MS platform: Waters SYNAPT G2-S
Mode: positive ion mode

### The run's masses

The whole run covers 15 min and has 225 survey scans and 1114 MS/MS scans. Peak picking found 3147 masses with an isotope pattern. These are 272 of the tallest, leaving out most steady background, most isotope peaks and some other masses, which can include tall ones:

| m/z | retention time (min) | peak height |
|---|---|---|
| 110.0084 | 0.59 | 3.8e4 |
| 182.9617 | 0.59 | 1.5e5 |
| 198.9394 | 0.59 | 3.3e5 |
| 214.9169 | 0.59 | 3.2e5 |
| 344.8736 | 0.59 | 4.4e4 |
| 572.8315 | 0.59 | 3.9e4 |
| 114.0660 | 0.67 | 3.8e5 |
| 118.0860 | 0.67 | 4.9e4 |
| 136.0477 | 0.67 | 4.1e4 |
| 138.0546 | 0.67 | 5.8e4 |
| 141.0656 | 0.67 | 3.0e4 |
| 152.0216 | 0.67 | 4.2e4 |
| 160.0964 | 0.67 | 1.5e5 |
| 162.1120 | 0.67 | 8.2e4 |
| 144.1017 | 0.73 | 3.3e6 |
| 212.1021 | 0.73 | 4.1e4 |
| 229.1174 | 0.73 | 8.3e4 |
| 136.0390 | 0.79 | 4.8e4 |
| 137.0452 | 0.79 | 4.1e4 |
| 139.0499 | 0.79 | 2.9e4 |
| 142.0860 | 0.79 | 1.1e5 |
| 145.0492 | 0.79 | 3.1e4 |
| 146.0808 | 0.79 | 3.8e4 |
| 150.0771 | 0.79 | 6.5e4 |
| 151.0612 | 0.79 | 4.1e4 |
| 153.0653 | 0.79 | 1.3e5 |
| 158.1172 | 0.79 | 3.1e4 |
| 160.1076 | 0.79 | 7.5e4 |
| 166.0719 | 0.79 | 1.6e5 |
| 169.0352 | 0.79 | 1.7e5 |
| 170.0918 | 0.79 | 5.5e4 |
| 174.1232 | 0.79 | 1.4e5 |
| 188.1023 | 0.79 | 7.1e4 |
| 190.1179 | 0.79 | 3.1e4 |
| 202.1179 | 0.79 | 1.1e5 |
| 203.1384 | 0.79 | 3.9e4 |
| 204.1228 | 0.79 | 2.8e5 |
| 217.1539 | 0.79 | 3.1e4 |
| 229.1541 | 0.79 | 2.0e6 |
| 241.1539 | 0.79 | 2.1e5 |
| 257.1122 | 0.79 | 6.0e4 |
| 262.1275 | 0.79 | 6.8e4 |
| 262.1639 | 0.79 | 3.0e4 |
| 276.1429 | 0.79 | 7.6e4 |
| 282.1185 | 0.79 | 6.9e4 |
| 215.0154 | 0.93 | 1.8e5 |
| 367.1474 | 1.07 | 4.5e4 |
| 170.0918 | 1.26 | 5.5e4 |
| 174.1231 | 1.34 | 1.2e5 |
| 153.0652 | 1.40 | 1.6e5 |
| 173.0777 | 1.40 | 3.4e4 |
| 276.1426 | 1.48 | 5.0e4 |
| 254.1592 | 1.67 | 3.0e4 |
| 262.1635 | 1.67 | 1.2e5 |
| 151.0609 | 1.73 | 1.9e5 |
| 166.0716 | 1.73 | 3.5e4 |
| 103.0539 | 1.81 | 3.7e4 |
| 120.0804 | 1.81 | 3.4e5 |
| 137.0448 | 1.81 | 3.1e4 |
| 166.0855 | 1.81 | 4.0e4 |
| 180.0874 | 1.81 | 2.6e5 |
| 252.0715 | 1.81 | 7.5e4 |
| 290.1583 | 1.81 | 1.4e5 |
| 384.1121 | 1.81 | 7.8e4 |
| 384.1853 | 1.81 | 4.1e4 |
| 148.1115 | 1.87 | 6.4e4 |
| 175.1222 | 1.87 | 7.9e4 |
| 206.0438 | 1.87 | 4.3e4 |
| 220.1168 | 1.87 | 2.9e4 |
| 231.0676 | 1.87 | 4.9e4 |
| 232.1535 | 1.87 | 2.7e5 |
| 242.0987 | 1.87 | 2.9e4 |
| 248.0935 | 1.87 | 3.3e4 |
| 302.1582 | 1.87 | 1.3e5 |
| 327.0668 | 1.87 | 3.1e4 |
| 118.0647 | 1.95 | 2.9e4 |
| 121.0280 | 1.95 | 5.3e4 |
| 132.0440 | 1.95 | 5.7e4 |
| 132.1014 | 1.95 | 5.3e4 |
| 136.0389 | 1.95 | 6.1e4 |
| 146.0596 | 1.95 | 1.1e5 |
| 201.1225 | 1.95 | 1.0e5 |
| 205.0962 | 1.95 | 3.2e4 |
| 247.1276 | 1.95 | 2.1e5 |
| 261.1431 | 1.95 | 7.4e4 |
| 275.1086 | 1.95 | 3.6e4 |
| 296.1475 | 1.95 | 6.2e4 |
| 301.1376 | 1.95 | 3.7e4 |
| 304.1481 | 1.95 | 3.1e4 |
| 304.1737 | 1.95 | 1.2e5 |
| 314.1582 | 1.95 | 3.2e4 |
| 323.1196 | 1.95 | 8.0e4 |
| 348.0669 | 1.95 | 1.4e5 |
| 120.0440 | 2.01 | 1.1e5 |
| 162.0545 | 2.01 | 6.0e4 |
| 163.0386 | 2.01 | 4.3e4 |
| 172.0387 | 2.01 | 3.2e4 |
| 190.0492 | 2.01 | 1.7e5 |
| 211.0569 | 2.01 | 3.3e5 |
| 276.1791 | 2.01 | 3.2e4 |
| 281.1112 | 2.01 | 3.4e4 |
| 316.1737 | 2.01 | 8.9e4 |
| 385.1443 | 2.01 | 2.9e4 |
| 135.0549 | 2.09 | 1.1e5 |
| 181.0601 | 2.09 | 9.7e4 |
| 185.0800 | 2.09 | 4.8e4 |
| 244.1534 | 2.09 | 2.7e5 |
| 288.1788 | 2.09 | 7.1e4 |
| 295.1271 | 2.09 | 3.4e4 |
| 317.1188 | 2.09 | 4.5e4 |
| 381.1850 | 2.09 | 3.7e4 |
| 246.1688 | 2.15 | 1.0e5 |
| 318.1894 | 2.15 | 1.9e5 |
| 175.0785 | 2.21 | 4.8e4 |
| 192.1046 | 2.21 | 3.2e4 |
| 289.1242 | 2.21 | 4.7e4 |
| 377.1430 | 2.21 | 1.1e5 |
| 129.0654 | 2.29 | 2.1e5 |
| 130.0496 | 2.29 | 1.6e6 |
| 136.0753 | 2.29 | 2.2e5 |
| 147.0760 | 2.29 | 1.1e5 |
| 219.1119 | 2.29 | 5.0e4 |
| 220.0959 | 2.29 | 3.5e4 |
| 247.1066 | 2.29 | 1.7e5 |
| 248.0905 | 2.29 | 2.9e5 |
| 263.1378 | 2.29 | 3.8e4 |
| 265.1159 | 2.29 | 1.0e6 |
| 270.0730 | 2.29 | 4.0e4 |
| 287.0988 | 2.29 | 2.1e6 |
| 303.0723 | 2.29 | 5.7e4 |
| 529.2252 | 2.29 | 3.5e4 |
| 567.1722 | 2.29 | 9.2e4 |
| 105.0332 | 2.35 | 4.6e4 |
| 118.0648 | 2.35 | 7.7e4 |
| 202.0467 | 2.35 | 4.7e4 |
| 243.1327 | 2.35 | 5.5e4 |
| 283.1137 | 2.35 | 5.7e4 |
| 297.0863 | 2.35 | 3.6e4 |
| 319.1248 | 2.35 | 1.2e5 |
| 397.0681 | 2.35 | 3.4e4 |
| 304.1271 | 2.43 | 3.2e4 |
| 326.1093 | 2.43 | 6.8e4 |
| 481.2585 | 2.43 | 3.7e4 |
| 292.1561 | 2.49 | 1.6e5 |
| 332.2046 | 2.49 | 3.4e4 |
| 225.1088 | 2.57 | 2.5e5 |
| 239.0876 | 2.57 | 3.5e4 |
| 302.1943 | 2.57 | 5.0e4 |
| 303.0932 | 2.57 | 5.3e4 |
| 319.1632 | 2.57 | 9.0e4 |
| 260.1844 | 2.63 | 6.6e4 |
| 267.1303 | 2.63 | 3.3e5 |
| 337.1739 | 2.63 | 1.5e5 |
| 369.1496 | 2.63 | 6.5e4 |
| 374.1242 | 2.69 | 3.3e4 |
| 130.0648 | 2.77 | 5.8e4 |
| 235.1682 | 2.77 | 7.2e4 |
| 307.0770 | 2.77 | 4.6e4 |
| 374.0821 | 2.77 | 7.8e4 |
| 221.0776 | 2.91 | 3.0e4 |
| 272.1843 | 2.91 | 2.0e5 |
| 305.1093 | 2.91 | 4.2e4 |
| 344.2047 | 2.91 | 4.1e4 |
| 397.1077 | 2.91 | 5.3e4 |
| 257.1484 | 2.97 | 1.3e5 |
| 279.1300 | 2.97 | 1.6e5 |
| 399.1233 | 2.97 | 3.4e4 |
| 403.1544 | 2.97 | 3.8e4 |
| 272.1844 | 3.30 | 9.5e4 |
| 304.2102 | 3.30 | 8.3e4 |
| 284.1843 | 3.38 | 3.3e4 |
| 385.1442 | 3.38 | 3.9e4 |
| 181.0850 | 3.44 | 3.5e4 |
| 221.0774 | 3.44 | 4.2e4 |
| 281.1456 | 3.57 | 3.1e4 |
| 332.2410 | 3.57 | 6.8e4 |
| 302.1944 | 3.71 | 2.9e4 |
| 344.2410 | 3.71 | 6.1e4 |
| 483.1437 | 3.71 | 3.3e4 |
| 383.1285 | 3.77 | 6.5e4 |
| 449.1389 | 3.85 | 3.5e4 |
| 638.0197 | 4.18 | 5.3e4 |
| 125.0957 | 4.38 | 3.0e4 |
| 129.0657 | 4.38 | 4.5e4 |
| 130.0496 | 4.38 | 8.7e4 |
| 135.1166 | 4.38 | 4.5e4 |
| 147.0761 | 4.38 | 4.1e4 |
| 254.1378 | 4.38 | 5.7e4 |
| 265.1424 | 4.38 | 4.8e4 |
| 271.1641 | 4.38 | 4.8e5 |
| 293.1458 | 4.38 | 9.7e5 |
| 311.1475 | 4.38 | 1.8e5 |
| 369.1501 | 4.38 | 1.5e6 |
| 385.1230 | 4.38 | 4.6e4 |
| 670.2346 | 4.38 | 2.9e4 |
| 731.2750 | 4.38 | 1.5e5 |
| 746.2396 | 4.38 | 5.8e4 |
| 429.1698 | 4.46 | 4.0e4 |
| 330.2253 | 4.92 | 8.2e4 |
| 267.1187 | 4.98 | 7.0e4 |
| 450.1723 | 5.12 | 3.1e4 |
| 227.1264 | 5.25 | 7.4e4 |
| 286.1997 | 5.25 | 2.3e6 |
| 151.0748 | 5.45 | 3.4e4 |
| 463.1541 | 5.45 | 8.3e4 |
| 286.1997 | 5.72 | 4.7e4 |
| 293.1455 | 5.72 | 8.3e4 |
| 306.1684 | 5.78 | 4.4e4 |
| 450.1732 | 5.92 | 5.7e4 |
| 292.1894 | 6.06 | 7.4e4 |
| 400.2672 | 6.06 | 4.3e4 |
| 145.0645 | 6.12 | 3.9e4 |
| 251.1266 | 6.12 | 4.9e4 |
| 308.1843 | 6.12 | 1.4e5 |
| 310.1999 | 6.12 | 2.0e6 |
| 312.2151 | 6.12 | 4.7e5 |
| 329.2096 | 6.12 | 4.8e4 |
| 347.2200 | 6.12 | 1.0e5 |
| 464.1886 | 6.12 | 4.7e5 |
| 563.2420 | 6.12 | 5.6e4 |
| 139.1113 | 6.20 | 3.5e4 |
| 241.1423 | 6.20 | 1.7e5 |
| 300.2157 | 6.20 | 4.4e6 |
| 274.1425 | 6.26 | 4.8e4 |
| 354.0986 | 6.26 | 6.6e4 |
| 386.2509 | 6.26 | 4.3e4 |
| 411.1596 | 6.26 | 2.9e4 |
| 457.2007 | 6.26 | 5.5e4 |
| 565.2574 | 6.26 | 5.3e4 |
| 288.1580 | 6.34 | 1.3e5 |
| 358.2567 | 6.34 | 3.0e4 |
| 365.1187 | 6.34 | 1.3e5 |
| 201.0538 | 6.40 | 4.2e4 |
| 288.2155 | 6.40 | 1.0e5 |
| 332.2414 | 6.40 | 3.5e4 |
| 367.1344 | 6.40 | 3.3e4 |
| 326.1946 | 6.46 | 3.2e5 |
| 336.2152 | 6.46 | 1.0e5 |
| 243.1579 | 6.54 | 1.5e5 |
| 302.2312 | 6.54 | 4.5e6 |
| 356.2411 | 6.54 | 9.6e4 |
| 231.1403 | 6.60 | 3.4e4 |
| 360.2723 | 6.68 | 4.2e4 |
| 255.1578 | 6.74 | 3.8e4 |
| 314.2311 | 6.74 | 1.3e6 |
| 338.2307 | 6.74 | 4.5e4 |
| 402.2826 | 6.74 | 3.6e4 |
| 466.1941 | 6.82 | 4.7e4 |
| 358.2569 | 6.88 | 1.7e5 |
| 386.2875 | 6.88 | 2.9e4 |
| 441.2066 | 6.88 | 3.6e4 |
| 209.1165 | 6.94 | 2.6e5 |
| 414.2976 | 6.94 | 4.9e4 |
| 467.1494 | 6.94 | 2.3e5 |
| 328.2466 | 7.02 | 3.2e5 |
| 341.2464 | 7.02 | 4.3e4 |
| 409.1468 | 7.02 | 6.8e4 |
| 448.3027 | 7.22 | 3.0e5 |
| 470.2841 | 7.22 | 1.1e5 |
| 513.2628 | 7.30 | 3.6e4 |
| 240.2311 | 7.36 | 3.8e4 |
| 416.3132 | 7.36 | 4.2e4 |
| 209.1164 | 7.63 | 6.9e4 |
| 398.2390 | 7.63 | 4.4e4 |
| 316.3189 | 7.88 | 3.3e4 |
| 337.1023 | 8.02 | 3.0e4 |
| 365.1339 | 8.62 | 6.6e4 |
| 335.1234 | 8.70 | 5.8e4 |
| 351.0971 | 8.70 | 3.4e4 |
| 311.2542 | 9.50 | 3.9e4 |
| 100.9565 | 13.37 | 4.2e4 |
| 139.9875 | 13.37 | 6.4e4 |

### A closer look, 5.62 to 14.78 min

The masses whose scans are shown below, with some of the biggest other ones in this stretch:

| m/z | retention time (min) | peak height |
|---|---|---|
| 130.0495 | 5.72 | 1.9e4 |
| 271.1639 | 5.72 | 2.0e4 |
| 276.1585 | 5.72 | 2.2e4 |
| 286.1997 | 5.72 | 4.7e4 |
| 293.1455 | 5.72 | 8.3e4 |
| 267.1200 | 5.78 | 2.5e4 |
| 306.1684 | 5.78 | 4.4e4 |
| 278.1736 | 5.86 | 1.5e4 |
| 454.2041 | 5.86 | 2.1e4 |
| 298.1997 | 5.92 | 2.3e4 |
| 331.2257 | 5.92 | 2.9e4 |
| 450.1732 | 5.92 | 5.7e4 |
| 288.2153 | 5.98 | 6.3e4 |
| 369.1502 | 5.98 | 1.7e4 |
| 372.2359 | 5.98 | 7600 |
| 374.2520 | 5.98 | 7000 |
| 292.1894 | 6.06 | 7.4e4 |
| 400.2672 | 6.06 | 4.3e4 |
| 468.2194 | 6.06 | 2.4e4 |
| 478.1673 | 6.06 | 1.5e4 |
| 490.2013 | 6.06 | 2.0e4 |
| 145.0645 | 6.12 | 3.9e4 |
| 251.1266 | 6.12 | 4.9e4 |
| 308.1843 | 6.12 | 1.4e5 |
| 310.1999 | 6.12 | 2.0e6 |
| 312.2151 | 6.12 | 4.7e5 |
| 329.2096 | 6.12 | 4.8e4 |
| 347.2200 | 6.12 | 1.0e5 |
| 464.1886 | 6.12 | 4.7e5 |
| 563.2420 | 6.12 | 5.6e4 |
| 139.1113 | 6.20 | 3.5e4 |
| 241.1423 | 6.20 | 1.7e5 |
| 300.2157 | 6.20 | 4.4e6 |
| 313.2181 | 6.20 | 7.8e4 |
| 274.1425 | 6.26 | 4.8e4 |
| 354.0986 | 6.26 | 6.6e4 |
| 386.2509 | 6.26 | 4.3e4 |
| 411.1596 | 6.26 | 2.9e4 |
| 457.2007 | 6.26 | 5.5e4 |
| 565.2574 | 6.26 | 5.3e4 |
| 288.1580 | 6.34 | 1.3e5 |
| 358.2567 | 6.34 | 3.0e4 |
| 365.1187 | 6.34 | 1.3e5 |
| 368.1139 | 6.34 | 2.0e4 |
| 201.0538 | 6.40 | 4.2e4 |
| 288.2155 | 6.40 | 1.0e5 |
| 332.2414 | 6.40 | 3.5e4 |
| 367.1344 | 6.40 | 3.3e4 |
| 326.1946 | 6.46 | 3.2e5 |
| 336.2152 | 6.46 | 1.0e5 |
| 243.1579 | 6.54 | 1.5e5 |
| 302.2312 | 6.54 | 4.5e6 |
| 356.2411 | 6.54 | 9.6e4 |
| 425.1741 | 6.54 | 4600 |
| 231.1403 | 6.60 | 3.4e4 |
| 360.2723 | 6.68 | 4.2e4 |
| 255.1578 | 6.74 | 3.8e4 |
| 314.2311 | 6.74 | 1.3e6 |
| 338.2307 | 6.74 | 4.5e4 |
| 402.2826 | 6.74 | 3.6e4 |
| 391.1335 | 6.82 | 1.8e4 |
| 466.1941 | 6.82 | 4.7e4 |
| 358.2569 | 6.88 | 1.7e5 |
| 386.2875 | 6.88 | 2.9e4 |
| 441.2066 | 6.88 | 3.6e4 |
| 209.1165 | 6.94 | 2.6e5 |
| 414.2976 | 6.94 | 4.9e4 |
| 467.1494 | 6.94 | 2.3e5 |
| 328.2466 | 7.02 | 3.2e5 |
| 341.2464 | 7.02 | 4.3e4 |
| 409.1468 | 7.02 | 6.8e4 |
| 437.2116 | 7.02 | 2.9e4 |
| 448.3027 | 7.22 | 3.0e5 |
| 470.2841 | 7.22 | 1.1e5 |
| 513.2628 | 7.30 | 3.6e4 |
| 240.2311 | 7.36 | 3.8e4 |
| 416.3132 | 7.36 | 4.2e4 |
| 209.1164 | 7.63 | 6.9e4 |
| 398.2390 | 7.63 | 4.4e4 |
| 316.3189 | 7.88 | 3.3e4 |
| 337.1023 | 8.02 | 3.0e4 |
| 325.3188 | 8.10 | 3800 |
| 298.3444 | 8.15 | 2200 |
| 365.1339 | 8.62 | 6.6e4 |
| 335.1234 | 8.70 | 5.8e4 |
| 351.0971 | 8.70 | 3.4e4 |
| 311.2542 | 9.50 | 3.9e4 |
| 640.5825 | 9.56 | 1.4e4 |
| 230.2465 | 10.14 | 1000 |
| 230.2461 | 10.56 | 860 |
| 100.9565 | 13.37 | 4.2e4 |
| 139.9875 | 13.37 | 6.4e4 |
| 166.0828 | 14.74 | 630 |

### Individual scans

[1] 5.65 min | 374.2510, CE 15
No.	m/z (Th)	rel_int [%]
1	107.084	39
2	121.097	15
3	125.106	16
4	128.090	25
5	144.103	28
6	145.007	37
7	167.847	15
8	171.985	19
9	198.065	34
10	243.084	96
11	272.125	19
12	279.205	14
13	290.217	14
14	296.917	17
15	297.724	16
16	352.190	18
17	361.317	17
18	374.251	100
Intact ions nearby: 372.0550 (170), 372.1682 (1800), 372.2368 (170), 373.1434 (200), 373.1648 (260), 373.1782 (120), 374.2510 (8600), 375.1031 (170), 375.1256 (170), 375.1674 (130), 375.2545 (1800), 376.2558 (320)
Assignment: Ion formula probably C19H36NO6+. This scan alone may not settle the call. Much of the strong signal is not assigned to this ion.

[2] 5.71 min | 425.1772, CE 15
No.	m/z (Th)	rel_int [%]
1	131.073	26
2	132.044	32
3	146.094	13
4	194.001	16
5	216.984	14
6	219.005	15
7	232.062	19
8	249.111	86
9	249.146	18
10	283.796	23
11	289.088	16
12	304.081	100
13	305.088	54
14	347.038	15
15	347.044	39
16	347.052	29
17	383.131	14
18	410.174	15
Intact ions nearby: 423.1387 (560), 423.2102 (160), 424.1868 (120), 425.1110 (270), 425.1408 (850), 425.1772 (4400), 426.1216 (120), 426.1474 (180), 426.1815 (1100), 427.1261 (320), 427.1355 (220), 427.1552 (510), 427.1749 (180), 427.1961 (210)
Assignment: Losses from the precursor: C3H6 to 383.131, C6H8O6 to 249.146. C19H30NaO9+; most likely C19H30O9 as [M+Na]+. No structure assigned. This scan alone may not settle the call. (p = 0.87)

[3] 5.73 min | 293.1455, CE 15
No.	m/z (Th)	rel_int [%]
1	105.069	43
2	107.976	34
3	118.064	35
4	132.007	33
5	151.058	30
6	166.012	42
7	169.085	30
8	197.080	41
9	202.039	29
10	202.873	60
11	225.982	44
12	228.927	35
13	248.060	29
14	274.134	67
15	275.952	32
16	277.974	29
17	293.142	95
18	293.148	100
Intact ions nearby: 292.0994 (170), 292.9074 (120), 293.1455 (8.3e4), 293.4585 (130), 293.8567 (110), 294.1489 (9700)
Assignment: Composition C13H22N2NaO4+; not identified further. This scan alone may not settle the call. Much of the strong signal is not assigned to this ion.

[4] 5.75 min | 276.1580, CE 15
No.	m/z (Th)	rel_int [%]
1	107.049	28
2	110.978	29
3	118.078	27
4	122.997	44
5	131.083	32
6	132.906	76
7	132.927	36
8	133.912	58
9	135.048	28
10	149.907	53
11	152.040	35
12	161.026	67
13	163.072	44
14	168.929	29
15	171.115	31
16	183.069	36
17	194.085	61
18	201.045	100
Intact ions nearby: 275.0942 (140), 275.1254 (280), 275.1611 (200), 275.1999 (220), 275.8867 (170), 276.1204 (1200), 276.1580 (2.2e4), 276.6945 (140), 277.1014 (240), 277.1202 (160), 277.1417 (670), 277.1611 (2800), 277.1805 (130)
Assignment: Composition C16H22NO3+; not identified further. This scan alone may not settle the call. Much of the strong signal is not assigned to this ion.

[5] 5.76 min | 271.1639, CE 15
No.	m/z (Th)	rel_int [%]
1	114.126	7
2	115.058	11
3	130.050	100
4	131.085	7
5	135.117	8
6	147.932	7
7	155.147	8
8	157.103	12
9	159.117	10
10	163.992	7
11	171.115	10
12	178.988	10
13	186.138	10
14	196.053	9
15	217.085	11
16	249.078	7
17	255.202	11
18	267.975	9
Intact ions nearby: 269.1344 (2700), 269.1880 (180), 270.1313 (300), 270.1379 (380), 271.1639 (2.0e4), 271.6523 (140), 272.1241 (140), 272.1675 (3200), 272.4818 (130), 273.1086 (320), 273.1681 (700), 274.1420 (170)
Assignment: C13H23N2O4+; most likely C13H22N2O4 as [M+H]+. No structure assigned. (p = 0.72) Likely class: Carboxylic acids and derivatives. This scan alone may not settle the call.

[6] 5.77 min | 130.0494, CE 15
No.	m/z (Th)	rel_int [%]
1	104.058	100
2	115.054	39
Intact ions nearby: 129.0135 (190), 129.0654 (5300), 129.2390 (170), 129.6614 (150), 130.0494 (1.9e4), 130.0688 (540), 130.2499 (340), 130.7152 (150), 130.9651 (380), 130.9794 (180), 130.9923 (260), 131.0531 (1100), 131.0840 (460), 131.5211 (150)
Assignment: Ion formula probably C5H8NO3+. Much of the strong signal is not assigned to this ion.

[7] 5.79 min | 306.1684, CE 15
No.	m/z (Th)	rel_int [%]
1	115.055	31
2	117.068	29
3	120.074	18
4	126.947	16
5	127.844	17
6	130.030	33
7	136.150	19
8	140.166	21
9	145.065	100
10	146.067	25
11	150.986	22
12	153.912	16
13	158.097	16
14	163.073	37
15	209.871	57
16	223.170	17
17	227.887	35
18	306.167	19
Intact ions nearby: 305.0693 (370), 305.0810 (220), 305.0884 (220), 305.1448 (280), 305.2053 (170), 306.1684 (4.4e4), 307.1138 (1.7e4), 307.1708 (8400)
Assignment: Ion formula probably C17H24NO4+. This scan alone may not settle the call. Much of the strong signal is not assigned to this ion.

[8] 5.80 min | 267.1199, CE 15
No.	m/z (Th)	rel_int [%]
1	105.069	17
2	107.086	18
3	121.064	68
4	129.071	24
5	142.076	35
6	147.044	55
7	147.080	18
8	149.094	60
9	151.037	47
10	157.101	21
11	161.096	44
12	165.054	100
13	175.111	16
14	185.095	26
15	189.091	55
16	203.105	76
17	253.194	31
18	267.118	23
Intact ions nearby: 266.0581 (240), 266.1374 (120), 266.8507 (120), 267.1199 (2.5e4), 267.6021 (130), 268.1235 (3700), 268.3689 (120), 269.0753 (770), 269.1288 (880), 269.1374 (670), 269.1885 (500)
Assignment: Losses from the precursor: CH2O2 + H2O to 203.105. Peaks explained: 189.091 C12H13O2+, 165.054 C9H9O3+, 147.044 C9H7O2+, 121.064 C8H9O+. Ion formula probably C14H19O5+. (p = 0.65)

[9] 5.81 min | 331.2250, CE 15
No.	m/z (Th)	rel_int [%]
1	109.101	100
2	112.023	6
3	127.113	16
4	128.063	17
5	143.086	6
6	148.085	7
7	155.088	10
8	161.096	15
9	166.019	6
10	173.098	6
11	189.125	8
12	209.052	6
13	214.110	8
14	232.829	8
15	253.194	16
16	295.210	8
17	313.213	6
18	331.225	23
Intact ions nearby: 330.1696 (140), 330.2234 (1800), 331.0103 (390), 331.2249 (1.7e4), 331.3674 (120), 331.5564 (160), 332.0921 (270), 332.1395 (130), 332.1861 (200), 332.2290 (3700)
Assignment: Composition C21H31O3+; not identified further. This scan alone may not settle the call. (p = 0.98).
Structure candidates for C21H30O3 [M+H]+, most likely first: CC(=O)OC1CCC2(C)C(CCC3C4=CCC(=O)C4(C)CCC32)C1 0.10; CC(=O)OC1CCC2(C)C(CCC3C4=CC(=O)CC4(C)CCC32)C1 0.06; CC(=O)OC1CCC2(C)C(CCC3C4CCC(=O)C(C)=C4CC32)C1 0.04; CC(=O)OC1CCC2(C)C3=CC(=O)C4(C)CCCC4C3CCC2C1 0.03; something else 0.77

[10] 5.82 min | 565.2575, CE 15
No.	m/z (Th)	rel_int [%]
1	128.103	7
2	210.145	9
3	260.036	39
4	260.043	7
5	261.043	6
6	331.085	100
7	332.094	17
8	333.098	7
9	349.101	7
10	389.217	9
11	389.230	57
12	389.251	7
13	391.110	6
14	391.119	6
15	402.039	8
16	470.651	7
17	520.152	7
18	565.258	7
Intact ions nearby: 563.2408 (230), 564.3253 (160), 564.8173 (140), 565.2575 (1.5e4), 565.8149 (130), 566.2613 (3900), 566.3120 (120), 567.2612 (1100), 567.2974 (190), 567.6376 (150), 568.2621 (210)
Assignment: Composition C27H42NaO11+; not identified further. This scan alone may not settle the call. Much of the strong signal is not assigned to this ion.

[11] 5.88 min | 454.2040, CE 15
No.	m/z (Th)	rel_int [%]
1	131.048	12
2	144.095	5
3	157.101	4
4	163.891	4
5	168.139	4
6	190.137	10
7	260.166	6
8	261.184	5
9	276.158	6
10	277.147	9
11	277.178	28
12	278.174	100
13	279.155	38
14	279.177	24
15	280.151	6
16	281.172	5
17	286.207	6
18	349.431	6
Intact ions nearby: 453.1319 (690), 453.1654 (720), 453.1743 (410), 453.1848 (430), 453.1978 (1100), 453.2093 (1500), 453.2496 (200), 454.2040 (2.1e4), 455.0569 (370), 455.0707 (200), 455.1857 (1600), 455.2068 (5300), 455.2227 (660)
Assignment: Losses from the precursor: C6H8O6 to 278.174. C22H32NO9+; most likely C22H31NO9 as [M+H]+. No structure assigned. This scan alone may not settle the call. (p = 0.89).
Structure candidates for C22H31NO9 [M+H]+, most likely first: O=C(O)C1OC(Oc2cc(CCCCC(=O)N3CCCCC3)ccc2O)C(O)C(O)C1O (in silico) 0.07; O=C(O)C1OC(Oc2ccc(CCCCC(=O)N3CCCCC3)cc2O)C(O)C(O)C1O (in silico) 0.07; something else 0.86

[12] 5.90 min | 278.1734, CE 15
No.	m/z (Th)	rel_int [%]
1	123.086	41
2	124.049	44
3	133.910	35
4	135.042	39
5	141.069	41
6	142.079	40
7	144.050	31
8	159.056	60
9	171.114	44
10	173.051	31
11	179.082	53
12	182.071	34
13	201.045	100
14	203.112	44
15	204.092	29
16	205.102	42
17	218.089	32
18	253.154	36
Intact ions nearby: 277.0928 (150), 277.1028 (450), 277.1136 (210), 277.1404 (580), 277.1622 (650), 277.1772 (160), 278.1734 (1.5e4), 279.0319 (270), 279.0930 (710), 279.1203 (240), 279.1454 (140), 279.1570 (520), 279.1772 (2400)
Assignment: Appears at about the same time as scan 11, which has this ion among its fragments, so it may be a piece formed before the scan. From this scan alone: Composition C16H24NO3+; not identified further. This scan alone may not settle the call. Much of the strong signal is not assigned to this ion.

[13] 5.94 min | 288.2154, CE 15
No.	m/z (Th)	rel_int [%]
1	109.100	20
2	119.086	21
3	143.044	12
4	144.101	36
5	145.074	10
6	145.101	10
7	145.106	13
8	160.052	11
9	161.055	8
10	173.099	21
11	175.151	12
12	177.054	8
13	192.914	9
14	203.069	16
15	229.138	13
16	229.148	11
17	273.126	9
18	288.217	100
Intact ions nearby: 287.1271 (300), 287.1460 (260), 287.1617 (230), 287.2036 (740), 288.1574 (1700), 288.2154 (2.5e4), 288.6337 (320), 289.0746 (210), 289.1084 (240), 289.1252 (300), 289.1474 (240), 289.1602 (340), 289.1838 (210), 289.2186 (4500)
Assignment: Ion formula probably C15H30NO4+. This scan alone may not settle the call.

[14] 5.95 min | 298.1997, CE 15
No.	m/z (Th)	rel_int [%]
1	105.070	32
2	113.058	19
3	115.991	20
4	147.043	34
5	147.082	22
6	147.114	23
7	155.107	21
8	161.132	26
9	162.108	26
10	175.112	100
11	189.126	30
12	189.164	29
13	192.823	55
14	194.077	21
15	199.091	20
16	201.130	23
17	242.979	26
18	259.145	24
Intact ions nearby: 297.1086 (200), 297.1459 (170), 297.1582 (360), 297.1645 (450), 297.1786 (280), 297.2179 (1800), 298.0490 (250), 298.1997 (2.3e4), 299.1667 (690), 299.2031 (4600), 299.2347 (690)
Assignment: Composition C16H28NO4+; not identified further. This scan alone may not settle the call. Much of the strong signal is not assigned to this ion.

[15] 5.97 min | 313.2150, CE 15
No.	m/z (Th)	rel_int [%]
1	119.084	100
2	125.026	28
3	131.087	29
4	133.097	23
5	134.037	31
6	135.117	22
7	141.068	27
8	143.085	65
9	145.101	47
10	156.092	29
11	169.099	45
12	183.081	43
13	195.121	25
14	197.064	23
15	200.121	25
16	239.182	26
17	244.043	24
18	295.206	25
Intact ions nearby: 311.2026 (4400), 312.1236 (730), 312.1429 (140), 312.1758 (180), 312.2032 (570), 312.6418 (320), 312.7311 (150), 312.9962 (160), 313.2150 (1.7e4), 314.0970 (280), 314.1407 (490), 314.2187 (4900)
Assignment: Losses from the precursor: H2O to 295.206. Fragments: 295.206 C21H27O+, 183.081 C13H11O+, 145.101 C11H13+, 143.085 C11H11+, 131.087 C10H11+, 119.084 C9H11+. Ion formula probably C21H29O2+. Much of the strong signal is not assigned to this ion.

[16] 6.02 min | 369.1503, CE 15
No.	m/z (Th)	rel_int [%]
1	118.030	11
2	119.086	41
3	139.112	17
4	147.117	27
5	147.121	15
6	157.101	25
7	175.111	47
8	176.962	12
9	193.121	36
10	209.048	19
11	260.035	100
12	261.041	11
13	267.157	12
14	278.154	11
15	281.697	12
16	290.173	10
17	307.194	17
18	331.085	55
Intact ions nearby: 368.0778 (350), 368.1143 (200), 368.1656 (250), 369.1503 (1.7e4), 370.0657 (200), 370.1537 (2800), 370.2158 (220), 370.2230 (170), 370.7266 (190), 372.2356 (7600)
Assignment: Losses from the precursor: C6H8O6 to 193.121. Small ions: 147.117 C11H15+, 119.086 C9H11+. No formula scored well. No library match.

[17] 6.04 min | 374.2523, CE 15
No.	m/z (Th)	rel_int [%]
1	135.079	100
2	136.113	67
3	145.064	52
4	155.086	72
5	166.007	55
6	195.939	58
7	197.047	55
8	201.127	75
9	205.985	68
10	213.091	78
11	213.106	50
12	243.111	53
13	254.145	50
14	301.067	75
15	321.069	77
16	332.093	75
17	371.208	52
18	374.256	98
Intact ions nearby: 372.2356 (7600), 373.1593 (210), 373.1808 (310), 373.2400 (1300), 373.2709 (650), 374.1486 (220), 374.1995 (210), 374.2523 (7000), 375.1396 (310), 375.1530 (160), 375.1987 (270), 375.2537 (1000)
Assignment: Ion formula probably C19H36NO6+. Another ion of the same compound would help confirm this. Much of the strong signal is not assigned to this ion.

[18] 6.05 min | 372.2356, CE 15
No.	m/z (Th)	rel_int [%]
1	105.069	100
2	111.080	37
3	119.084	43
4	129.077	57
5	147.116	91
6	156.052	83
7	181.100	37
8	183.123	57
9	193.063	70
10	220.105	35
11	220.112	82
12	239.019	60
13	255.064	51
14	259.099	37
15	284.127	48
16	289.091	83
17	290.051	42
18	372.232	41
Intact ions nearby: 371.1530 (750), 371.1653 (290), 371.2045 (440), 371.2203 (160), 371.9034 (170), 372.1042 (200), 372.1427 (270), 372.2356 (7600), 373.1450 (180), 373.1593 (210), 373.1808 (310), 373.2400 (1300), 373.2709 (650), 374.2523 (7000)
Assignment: Ion formula probably C19H34NO6+. This scan alone may not settle the call. Much of the strong signal is not assigned to this ion.

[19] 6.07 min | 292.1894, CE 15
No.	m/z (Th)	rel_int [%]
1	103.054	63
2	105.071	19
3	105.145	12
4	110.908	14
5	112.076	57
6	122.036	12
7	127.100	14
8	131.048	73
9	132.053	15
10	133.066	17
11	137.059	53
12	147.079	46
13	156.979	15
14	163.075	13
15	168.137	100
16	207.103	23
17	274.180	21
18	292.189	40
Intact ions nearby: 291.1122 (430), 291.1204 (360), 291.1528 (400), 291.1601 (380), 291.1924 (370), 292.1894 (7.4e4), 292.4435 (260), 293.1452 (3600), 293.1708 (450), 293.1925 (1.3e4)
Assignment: Ion formula probably C17H26NO3+. (p = 0.72)

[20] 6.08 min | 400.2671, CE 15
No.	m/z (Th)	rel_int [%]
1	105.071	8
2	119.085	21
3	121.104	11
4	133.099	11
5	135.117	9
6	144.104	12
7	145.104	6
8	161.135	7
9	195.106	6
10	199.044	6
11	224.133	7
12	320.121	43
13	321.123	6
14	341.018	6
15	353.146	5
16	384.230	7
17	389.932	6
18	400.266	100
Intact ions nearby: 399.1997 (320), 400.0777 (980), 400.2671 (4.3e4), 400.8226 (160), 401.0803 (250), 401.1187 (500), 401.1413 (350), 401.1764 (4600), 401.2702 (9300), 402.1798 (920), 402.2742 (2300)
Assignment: Small ions: 105.071 C8H9+. No formula scored well. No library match.

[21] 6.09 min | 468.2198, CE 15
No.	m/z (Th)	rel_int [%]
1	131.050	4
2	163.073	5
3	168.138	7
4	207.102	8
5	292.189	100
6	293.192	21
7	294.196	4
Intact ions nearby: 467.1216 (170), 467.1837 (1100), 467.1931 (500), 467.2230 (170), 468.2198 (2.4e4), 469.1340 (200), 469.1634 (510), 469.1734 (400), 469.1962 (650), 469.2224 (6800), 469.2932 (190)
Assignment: Losses from the precursor: C6H8O6 to 292.189. Fragments: 292.189 C17H26NO3+, 207.102 C12H15O3+. C23H34NO9+; most likely C23H33NO9 as [M+H]+. No structure assigned. (p = 0.89).
Structure candidates for C23H33NO9 [M+H]+, most likely first: COc1cc(CCCCC(=O)N2CCCCC2)ccc1OC1OC(C(=O)O)C(O)C(O)C1O (in silico) 0.20; something else 0.80

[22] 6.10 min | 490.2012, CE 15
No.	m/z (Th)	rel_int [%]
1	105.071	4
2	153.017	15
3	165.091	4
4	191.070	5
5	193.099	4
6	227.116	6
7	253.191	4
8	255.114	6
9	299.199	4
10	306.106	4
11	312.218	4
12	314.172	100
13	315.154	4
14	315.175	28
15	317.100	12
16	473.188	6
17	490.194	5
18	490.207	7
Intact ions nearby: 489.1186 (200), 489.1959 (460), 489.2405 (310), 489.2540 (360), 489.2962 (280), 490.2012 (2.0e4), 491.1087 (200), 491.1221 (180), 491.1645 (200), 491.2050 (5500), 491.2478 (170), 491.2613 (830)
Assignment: Elutes with scan 21, and the two masses fit one molecule, C23H33NO9, as [M+H]+ there and [M+Na]+ here. That would make the ion C23H33NNaO9+.

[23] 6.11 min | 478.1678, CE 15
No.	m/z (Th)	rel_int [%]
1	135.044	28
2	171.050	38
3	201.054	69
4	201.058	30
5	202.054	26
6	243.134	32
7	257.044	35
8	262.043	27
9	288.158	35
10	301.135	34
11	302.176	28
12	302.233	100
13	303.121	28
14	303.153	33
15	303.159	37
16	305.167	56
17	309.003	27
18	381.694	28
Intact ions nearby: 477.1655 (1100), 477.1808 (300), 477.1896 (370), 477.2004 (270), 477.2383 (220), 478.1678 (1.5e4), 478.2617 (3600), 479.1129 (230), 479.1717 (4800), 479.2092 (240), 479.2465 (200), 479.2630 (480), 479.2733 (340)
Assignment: No formula scored well. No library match.

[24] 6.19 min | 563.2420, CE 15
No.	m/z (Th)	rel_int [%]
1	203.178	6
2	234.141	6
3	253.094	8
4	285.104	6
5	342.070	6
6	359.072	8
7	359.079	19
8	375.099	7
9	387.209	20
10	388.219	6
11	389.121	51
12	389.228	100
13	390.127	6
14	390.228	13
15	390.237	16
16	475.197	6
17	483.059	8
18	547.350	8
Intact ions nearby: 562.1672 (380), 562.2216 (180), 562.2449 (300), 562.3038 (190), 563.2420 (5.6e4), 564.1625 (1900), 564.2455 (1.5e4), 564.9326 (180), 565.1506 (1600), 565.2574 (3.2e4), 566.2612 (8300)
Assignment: Losses from the precursor: C6H8O6 to 387.209. C27H40NaO11+; most likely C27H40O11 as [M+Na]+. No structure assigned. This scan alone may not settle the call. (p = 0.90).
Structure candidates for C27H40O11 [M+Na]+, most likely first: Tetrahydroaldosterone-3-glucuronide, CC12CCC(OC3OC(C(=O)O)C(O)C(O)C3O)CC1CCC1C2C2CC3(C(O)O2)C(C(=O)CO)CCC13 0.13; CC12CCC(O)CC1CCC1C2C(=O)CC2(C)C1CCC2(O)C(=O)COC1OC(C(=O)O)C(O)C(O)C1O 0.10; something else 0.77

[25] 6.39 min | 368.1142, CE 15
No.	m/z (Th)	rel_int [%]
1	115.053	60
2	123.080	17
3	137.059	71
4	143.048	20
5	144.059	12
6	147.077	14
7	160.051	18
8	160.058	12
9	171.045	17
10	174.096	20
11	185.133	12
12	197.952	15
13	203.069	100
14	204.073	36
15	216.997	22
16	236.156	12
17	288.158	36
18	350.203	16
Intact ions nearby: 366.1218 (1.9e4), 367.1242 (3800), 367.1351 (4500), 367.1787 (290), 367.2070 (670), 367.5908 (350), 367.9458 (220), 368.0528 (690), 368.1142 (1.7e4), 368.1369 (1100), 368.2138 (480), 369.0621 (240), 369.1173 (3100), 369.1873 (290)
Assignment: Ion formula probably C20H18NO6+. (p = 0.58).
Structure candidates for C20H17NO6 [M+H]+, most likely first: Cc1cc(O)c2c(C)c(CC(=O)Nc3ccc4c(c3)OCO4)c(=O)oc2c1 0.10; something else 0.90

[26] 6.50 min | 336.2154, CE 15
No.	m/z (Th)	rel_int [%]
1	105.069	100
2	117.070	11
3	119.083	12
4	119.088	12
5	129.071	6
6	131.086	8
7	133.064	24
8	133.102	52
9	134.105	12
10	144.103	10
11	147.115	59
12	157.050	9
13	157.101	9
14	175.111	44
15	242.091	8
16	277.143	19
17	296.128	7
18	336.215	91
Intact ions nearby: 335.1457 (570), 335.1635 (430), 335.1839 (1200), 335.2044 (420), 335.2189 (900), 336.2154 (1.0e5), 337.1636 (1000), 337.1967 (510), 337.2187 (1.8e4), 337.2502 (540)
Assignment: Fragment formulas: 133.102 C10H13+, 105.069 C8H9+. Composition C19H30NO4+; not identified further. (p = 0.99)

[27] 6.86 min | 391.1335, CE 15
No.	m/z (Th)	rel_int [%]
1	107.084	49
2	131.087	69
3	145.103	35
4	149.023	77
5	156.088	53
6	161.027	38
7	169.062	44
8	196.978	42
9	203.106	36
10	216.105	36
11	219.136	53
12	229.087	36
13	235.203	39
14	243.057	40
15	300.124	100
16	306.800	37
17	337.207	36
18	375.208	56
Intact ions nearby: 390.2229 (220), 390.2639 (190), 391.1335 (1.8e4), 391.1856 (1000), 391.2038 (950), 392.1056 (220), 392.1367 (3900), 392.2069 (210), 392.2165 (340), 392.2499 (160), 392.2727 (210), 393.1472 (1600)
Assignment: Small ions: 145.103 C11H13+. No formula scored well. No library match.

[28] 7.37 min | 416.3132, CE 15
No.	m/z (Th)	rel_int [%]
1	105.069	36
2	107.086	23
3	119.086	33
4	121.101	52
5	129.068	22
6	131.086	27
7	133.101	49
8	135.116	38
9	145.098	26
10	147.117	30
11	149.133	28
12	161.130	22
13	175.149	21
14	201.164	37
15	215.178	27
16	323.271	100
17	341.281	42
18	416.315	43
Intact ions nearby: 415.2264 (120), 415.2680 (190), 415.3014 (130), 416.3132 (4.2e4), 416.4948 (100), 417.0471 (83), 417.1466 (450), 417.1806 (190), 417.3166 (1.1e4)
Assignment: Fragment formulas: 323.271 C24H35+, 133.101 C10H13+, 121.101 C9H13+. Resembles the [M+H-H2O]+ spectrum of a known compound (CC(CCC(=O)N(C)CC(=O)O)C1CCC2C3CCC4CC(O)CCC4(C)C3CCC12C, m/z 430.3316); the precursor differs by -CH2. That gives C26H42NO3+. The formula is firmer than the structure.

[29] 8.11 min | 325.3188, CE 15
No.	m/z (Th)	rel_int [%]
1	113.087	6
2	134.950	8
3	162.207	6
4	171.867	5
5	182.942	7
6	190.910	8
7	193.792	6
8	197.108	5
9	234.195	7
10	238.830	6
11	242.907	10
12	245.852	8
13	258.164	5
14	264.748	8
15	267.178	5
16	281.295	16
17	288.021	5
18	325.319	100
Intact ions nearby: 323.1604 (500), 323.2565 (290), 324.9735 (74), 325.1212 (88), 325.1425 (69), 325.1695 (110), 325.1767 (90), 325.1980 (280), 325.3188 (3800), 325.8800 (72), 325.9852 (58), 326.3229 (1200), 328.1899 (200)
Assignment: Ion formula probably C20H41N2O+. This scan alone may not settle the call.

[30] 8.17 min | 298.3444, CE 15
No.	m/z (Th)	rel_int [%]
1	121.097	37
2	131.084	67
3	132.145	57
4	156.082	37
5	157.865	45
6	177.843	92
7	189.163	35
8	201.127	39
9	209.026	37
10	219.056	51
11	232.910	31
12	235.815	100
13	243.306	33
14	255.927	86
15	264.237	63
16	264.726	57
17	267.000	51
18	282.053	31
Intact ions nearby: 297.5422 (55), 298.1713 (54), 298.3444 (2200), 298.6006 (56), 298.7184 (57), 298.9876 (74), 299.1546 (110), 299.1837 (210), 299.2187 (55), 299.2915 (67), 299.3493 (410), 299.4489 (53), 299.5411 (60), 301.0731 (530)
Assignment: Ion formula probably C20H44N+. This scan alone may not settle the call. Much of the strong signal is not assigned to this ion.

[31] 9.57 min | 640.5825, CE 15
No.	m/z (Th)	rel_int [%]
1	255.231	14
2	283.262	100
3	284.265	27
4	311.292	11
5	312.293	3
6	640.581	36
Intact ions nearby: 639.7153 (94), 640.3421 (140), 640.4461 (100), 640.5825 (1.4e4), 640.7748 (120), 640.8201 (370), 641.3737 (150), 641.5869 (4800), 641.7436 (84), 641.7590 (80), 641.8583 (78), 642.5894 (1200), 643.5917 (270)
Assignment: Ion formula probably C39H78NO5+.

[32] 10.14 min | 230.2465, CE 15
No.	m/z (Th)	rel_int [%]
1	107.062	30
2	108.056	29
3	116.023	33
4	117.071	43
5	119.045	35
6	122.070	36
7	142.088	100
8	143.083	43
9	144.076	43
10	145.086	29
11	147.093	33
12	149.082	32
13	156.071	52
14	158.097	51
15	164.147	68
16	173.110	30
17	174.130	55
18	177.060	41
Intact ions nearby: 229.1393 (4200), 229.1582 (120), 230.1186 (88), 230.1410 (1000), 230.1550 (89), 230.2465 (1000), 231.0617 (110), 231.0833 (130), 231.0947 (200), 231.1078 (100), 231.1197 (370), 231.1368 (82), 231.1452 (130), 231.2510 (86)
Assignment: No formula scored well. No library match. The spectrum may be mixed.

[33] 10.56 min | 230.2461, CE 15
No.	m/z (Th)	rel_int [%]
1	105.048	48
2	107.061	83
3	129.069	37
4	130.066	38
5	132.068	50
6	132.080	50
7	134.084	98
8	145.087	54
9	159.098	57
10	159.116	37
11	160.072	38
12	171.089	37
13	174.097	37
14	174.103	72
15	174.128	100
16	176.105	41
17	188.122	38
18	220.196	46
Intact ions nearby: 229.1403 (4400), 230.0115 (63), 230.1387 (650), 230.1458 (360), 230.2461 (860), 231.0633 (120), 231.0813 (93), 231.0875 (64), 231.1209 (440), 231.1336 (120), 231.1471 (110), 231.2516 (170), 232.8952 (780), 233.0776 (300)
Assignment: Ion formula probably C14H32NO+. This scan alone may not settle the call. Much of the strong signal is not assigned to this ion. The spectrum may be mixed.

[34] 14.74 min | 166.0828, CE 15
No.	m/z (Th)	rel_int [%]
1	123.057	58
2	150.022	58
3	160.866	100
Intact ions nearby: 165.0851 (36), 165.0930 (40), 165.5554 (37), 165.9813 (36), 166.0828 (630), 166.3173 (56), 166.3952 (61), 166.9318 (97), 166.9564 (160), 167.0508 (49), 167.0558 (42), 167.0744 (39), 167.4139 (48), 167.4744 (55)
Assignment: Ion formula probably C7H13NNaO2+. Another ion of the same compound would help confirm this. Much of the strong signal is not assigned to this ion.

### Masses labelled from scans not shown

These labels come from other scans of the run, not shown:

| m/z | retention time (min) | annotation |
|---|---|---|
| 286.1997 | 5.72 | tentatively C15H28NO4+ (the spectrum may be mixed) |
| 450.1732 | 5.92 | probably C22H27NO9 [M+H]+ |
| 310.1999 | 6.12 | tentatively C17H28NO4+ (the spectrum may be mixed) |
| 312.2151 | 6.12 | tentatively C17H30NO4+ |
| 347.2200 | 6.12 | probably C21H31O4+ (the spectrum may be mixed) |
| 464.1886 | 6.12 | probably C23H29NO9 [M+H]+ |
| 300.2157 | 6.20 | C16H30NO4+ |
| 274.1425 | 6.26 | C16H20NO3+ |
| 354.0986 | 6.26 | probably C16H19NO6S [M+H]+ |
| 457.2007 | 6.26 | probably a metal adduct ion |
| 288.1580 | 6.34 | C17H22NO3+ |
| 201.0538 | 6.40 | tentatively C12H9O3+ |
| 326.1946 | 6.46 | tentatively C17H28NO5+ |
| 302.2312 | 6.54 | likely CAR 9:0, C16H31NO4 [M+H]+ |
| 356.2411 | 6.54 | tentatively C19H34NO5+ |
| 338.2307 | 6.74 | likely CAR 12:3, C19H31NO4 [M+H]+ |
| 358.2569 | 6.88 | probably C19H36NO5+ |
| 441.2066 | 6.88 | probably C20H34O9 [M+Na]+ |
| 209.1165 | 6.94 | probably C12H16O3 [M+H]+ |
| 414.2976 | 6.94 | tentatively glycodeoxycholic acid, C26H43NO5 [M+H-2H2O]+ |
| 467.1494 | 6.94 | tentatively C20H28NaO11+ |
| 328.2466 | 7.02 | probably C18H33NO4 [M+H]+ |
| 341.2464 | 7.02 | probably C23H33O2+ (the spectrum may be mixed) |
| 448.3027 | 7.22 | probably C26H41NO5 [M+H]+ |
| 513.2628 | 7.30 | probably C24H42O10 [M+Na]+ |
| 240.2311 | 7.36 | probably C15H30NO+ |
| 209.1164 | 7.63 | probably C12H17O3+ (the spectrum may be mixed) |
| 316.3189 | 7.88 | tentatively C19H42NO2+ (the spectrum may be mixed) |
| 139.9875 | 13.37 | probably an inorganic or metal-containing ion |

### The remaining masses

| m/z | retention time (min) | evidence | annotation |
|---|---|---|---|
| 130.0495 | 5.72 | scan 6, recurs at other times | tentatively C5H8NO3+ (the spectrum may be mixed) (perhaps background, or a peak's tail) |
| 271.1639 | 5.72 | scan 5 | probably C13H22N2O4 [M+H]+ |
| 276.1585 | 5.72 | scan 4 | probably C16H22NO3+ (the spectrum may be mixed) |
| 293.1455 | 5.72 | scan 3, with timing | probably [M+Na]+ of the molecule that gives 271.1639 (C13H22N2O4) |
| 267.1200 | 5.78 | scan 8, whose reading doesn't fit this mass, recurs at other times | no label (perhaps background, or a peak's tail) |
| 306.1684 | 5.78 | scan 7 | tentatively C17H24NO4+ (the spectrum may be mixed) |
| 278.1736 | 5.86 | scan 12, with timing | C16H24NO3+, probably an in-source fragment of the molecule that gives 454.2041 (C22H31NO9) |
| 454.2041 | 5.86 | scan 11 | probably C22H31NO9 [M+H]+ |
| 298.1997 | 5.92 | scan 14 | probably C16H28NO4+ (the spectrum may be mixed) |
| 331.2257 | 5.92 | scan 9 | probably C21H31O3+ |
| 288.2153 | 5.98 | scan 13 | tentatively C15H30NO4+ |
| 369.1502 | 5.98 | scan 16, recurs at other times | no label (perhaps background, or a peak's tail) |
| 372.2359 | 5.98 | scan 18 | tentatively C19H34NO6+ (the spectrum may be mixed) |
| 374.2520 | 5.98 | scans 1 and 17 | tentatively C19H36NO6+ (the spectrum may be mixed) |
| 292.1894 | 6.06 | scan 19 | tentatively C17H26NO3+ |
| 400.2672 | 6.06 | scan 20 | no label |
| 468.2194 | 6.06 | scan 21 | probably C23H33NO9 [M+H]+ |
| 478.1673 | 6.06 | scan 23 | no label |
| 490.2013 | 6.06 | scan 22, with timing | probably [M+Na]+ of the molecule that gives 468.2194 (C23H33NO9) |
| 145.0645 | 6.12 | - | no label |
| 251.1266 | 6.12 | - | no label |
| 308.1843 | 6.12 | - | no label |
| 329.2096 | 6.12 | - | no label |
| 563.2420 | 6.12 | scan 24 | probably C27H40O11 [M+Na]+ |
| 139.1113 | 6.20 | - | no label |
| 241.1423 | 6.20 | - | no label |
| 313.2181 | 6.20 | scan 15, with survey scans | probably an isotope peak of 312.2151, and not the ion that its scan alone suggests |
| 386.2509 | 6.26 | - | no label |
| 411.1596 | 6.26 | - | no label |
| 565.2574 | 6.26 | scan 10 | probably C27H42NaO11+ (the spectrum may be mixed) |
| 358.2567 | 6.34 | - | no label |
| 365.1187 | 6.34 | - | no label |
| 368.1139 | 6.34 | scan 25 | tentatively C20H18NO6+ |
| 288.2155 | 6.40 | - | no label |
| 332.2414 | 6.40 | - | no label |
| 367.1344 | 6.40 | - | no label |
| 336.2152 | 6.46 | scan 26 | C19H30NO4+ |
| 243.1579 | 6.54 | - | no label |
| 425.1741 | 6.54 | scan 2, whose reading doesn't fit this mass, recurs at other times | no label (perhaps background, or a peak's tail) |
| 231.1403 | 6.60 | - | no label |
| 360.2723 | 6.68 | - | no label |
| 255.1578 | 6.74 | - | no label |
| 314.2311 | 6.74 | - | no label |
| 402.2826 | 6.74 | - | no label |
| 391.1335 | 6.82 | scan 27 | no label |
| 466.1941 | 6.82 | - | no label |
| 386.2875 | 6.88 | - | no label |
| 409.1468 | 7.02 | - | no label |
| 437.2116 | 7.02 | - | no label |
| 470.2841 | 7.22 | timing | probably [M+Na]+ of the molecule that gives 448.3027 (C26H41NO5) |
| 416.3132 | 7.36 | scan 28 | C26H42NO3+ |
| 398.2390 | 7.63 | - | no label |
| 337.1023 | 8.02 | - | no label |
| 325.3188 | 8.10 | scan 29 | tentatively C20H41N2O+ |
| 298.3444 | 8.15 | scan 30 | tentatively C20H44N+ (the spectrum may be mixed) |
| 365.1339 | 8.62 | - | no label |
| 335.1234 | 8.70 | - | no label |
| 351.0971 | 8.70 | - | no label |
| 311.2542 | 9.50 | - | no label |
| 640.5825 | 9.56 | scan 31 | tentatively C39H78NO5+ |
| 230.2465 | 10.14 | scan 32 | no label |
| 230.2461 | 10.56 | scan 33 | tentatively C14H32NO+ (the spectrum may be mixed) |
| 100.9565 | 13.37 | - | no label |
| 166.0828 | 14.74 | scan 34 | tentatively C7H13NNaO2+ (the spectrum may be mixed) |

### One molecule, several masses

- At 5.72 min, 2 masses probably come from one molecule, C13H22N2O4: 271.1639 [M+H]+ and 293.1455 [M+Na]+.
- At 5.86 min, 2 masses probably come from one molecule, C22H31NO9: 454.2041 [M+H]+ and 278.1736 fragment.
- At 6.06 min, 2 masses probably come from one molecule, C23H33NO9: 468.2194 [M+H]+ and 490.2013 [M+Na]+.
- At 7.22 min, 2 masses probably come from one molecule, C26H41NO5: 448.3027 [M+H]+ and 470.2841 [M+Na]+.